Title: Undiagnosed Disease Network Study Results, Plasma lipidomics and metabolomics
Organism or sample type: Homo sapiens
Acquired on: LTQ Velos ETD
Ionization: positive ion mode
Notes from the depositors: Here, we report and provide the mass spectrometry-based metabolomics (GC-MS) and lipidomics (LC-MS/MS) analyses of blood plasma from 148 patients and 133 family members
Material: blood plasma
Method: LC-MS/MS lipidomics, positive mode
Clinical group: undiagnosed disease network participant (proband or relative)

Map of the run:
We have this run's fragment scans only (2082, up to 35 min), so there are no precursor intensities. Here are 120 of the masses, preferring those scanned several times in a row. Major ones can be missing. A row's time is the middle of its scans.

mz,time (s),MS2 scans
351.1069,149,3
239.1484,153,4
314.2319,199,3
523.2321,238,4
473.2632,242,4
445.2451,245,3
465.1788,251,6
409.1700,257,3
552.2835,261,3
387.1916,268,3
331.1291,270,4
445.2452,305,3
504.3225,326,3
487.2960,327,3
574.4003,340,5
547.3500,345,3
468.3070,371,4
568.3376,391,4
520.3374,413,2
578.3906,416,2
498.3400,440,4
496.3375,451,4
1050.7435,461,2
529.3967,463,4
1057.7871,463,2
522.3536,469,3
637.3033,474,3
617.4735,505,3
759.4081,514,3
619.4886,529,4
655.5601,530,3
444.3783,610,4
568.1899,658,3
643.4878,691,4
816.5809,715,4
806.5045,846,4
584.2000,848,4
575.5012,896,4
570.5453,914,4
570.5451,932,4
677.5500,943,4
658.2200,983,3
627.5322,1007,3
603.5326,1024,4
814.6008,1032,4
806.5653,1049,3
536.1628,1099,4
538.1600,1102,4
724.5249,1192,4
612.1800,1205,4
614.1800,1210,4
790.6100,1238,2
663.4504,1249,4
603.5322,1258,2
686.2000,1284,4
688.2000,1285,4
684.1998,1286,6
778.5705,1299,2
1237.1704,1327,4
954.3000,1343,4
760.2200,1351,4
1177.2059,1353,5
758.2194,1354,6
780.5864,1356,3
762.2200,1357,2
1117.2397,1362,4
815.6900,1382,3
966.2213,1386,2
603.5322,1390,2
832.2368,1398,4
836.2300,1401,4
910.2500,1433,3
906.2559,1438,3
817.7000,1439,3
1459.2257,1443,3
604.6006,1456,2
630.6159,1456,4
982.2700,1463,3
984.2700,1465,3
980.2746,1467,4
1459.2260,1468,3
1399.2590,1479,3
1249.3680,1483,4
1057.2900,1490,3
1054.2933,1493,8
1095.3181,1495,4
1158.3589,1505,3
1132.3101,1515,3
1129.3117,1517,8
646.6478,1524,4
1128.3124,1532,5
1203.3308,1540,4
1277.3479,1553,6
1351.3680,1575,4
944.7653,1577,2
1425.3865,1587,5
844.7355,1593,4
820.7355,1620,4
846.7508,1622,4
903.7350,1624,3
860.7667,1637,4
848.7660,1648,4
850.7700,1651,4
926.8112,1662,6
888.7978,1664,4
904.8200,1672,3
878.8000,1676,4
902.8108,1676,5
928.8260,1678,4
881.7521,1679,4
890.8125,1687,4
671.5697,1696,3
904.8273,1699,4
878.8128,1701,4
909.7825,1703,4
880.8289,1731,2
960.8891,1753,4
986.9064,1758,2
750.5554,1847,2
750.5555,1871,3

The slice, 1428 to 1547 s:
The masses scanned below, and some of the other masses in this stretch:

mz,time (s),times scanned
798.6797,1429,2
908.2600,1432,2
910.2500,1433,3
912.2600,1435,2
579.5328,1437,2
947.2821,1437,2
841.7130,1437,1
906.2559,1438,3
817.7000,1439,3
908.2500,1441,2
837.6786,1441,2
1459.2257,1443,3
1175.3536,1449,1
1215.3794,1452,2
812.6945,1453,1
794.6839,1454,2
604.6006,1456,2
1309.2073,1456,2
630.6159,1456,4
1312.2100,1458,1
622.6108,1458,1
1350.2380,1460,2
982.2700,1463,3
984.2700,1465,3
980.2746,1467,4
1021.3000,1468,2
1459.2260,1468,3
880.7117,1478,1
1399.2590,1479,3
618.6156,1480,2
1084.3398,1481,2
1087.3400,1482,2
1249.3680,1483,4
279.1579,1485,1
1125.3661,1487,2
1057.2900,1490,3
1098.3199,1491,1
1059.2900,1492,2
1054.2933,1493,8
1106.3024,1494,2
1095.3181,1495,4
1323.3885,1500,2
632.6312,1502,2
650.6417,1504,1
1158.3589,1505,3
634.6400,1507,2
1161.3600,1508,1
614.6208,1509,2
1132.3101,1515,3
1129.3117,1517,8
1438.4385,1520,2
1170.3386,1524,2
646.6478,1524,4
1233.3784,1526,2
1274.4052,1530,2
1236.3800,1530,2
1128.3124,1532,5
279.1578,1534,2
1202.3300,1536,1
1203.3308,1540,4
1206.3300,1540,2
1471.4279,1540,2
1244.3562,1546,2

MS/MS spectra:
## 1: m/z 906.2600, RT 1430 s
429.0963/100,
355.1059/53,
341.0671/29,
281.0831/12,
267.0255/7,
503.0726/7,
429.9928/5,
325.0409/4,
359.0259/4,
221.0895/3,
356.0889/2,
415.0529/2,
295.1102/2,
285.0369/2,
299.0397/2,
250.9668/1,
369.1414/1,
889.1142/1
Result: Reads as siloxane background ion. A better scan would help confirm this.

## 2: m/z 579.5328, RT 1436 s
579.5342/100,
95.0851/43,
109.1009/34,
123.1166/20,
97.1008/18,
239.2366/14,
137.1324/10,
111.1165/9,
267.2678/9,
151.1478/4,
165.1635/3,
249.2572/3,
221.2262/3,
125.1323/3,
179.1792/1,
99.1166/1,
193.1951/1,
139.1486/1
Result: Fragment formulas: 123.1166 C9H15+, 109.1009 C8H13+, 97.1008 C7H13+, 95.0851 C7H11+. Composition C37H71O4+; not identified further.

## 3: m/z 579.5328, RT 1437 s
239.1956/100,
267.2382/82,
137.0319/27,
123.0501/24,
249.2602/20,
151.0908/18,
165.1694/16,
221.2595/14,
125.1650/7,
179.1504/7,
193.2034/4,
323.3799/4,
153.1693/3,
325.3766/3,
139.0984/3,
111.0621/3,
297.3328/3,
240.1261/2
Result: Composition C37H71O4+; not identified further. A better scan would help confirm this.

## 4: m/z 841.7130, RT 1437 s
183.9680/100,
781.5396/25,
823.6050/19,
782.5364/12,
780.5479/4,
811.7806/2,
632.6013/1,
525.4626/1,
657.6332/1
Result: Composition C49H98N2O6P+; not identified further. A better scan would help confirm this.

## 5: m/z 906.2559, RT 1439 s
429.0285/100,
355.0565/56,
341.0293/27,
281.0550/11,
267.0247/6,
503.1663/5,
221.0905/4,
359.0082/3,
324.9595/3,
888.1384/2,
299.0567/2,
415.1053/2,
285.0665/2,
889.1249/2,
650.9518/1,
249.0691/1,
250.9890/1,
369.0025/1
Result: Reads as siloxane background ion. A better scan would help confirm this.

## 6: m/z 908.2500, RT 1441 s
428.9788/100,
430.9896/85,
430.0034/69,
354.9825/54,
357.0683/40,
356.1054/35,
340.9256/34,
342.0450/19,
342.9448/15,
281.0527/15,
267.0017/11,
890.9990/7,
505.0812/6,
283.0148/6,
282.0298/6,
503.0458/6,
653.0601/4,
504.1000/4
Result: Reads as siloxane background ion. A better scan would help confirm this.

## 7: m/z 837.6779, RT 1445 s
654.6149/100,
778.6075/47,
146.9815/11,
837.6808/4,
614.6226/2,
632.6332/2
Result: Fragments: 778.6075 C44H86NNaO6P+, 146.9815 C2H5NaO4P+. Probably SM 42:1;O2, C47H95N2O6P, as [M+Na]+.

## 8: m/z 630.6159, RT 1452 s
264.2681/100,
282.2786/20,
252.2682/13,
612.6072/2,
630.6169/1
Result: Assigned product ions: 282.2786 C18H36NO+, 264.2681 C18H34N+, 252.2682 C17H34N+. A weak lead: Cer 42:2;O2, C42H81NO3, [M+H-H2O]+.

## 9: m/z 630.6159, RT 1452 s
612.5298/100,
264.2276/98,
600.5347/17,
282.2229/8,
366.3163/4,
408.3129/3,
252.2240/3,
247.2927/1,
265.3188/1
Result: Composition C42H80NO2+; not identified further. A better scan would help confirm this. Much of the strong signal is not assigned to this ion.

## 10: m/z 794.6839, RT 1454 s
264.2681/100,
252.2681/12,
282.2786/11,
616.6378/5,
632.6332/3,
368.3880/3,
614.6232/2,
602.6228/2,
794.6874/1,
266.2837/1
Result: Assigned ions: 616.6378 C42H82NO+, 282.2786 C18H36NO+, 264.2681 C18H34N+, 252.2681 C17H34N+. Likely formula C48H93NO8 ([M+H-H2O]+, ion C48H92NO7+). Likely class: Sphingolipids.

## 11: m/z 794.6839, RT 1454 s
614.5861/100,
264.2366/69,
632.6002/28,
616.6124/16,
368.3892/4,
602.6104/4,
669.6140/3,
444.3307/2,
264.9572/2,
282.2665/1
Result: Likely formula C48H93NO8 ([M+H-H2O]+, ion C48H92NO7+). A better scan would help confirm this.

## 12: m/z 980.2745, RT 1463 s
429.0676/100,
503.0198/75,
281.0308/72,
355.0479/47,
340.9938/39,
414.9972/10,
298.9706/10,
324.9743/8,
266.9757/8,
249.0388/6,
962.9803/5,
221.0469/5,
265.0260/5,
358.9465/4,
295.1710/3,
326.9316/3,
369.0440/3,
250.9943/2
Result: Reads as siloxane background ion. A better scan would help confirm this.

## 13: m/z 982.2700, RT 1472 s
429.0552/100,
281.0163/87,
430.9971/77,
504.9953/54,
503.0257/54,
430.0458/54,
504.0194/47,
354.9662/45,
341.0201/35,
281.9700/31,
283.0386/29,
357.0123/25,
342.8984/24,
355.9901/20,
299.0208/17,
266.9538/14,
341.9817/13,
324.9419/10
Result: Reads as siloxane background ion. A better scan would help confirm this.

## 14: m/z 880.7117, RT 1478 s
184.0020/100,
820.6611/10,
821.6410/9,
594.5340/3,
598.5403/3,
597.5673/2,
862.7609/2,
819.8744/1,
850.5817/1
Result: Lipid PC O-44:4 (C52H98NO7P, [M+H]+); chains and positions are not fixed. A better scan would help confirm this.

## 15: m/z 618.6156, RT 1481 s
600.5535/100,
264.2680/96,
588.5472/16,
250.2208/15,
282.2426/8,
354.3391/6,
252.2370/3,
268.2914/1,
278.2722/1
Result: Fragment formulas: 282.2426 C17H32NO2+, 264.2680 C18H34N+. [M+H-H2O]+ of Cer 18:1;O2/23:0, C41H81NO3 (rule-based lipid annotation). Double-bond positions are not determined.

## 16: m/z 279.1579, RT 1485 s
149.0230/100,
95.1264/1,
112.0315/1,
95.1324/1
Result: Likely formula C16H22O4 ([M+H]+, ion C16H23O4+). Likely class: Benzene and substituted derivatives.
Structure candidates for C16H22O4 [M+H]+, most likely first:
- Dibutyl phthalate, CCCCOC(=O)c1ccccc1C(=O)OCCCC (0.27)
- Diisobutyl phthalate, CC(C)COC(=O)c1ccccc1C(=O)OCC(C)C (0.08)
- Octyl hydrogen phthalate, CCCCCCCCOC(=O)c1ccccc1C(=O)O (0.07)
- not listed (0.58)

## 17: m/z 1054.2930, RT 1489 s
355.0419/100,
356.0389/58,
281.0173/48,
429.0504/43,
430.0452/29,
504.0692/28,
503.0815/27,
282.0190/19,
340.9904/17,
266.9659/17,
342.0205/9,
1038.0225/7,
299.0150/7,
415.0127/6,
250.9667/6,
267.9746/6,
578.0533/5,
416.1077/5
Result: Reads as siloxane background ion. A better scan would help confirm this.

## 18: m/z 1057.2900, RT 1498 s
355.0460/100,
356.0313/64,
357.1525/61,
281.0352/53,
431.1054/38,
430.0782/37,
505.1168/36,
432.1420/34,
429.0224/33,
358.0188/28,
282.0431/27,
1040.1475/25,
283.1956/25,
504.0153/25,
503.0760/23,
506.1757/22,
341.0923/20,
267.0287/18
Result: Reads as siloxane background ion. A better scan would help confirm this.

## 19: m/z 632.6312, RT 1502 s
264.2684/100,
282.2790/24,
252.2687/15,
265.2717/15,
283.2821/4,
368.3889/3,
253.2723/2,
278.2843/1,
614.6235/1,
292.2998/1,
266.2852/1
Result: Fragments: 282.2790 C18H36NO+, 264.2684 C18H34N+, 252.2687 C17H34N+. Level 3: Cer 18:1;O2/24:0 | C42H83NO3 | [M+H-H2O]+.

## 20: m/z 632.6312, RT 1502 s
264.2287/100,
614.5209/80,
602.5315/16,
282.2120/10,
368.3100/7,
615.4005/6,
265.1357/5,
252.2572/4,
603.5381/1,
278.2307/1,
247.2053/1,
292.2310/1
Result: Composition C42H82NO2+; not identified further. A better scan would help confirm this. Much of the strong signal is not assigned to this ion.

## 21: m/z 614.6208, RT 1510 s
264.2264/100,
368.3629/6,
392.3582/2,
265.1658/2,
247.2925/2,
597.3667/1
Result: Composition C42H80NO+; not identified further. A better scan would help confirm this. Much of the strong signal is not assigned to this ion.

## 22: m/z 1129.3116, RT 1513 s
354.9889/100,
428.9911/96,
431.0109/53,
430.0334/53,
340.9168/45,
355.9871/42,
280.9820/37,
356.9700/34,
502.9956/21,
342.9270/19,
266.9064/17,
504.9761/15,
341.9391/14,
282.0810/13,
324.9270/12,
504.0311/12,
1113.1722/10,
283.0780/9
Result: Reads as siloxane background ion. A better scan would help confirm this.

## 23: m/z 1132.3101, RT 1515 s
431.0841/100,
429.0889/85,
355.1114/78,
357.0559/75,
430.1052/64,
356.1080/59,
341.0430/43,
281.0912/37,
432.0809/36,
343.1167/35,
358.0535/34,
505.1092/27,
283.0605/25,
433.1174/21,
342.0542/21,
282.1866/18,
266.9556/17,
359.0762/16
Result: Reads as siloxane background ion. A better scan would help confirm this.

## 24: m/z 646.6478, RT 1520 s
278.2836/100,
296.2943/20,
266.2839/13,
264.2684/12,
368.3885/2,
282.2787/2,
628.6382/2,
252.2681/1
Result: Assigned ions: 296.2943 C19H38NO+, 278.2836 C19H36N+, 266.2839 C18H36N+. Composition C43H84NO2+; not identified further.

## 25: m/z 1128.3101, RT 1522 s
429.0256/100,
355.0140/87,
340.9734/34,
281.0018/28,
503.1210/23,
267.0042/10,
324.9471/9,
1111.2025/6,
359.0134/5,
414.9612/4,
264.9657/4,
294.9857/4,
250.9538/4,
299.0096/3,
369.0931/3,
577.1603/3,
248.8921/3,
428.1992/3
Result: Reads as siloxane background ion. A better scan would help confirm this.

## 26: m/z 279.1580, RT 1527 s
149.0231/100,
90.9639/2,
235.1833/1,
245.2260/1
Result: Likely formula C16H22O4 ([M+H]+, ion C16H23O4+).
Structure candidates for C16H22O4 [M+H]+, most likely first:
- Dibutyl phthalate, CCCCOC(=O)c1ccccc1C(=O)OCCCC (0.27)
- Diisobutyl phthalate, CC(C)COC(=O)c1ccccc1C(=O)OCC(C)C (0.08)
- Octyl hydrogen phthalate, CCCCCCCCOC(=O)c1ccccc1C(=O)O (0.07)
- not listed (0.58)

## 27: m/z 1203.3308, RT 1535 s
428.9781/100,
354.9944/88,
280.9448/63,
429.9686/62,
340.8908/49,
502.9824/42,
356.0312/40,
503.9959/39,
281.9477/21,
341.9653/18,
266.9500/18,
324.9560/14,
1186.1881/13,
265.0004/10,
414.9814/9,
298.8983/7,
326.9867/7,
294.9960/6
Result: Reads as siloxane background ion. A better scan would help confirm this.

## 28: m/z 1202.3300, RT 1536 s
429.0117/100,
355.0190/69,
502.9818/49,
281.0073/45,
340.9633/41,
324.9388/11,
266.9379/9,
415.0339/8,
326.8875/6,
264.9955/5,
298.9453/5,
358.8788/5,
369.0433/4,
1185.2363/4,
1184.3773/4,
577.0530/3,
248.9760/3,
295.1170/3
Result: Reads as siloxane background ion. A better scan would help confirm this.

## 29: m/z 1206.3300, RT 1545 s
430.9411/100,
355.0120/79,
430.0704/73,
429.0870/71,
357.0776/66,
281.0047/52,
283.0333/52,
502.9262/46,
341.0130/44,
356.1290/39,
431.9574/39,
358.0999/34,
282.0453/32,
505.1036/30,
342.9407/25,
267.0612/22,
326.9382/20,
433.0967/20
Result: Reads as siloxane background ion. A better scan would help confirm this.

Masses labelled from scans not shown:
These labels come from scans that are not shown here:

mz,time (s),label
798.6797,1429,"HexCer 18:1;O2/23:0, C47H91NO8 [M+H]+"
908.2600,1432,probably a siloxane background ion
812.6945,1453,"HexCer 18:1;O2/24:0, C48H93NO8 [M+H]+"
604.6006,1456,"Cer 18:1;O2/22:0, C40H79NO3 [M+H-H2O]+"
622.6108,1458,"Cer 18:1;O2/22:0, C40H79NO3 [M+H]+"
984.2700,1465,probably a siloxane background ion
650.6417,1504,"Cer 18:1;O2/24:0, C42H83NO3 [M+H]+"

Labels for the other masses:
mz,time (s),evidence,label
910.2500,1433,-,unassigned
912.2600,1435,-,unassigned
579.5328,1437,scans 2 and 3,C37H71O4+
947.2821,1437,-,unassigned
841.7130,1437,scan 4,probably C49H98N2O6P+
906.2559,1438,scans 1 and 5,probably a siloxane background ion
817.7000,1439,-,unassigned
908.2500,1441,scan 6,probably a siloxane background ion
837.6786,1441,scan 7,"likely SM 42:1;O2, C47H95N2O6P [M+Na]+"
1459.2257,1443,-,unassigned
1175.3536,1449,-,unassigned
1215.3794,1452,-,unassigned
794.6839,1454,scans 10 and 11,probably C48H93NO8 [M+H-H2O]+
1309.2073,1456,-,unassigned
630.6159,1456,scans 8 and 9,"tentatively Cer 42:2;O2, C42H81NO3 [M+H-H2O]+"
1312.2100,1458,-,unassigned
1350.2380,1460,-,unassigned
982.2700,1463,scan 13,probably a siloxane background ion
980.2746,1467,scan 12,probably a siloxane background ion
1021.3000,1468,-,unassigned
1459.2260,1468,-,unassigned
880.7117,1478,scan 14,"likely PC O-44:4, C52H98NO7P [M+H]+"
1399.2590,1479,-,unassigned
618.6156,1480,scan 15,"Cer 18:1;O2/23:0, C41H81NO3 [M+H-H2O]+"
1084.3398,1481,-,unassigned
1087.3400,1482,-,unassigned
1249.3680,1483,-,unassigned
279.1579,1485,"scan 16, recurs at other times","probably C16H22O4 [M+H]+ (perhaps background, or a peak's tail)"
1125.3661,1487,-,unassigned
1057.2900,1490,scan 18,probably a siloxane background ion
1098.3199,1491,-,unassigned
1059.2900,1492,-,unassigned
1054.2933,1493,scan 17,probably a siloxane background ion
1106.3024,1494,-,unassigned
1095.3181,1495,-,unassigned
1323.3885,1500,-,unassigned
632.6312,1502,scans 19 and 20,"Cer 18:1;O2/24:0, C42H83NO3 [M+H-H2O]+"
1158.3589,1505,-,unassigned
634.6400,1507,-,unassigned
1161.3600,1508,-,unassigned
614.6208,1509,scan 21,probably C42H80NO+ (the spectrum may be mixed)
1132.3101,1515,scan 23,probably a siloxane background ion
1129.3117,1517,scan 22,probably a siloxane background ion
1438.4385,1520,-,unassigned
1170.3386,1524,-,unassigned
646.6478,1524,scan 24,C43H84NO2+
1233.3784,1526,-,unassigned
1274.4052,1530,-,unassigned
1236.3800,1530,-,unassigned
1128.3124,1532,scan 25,probably a siloxane background ion
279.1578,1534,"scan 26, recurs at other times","probably C16H22O4 [M+H]+ (perhaps background, or a peak's tail)"
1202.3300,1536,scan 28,probably a siloxane background ion
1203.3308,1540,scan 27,probably a siloxane background ion
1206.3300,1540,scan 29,probably a siloxane background ion
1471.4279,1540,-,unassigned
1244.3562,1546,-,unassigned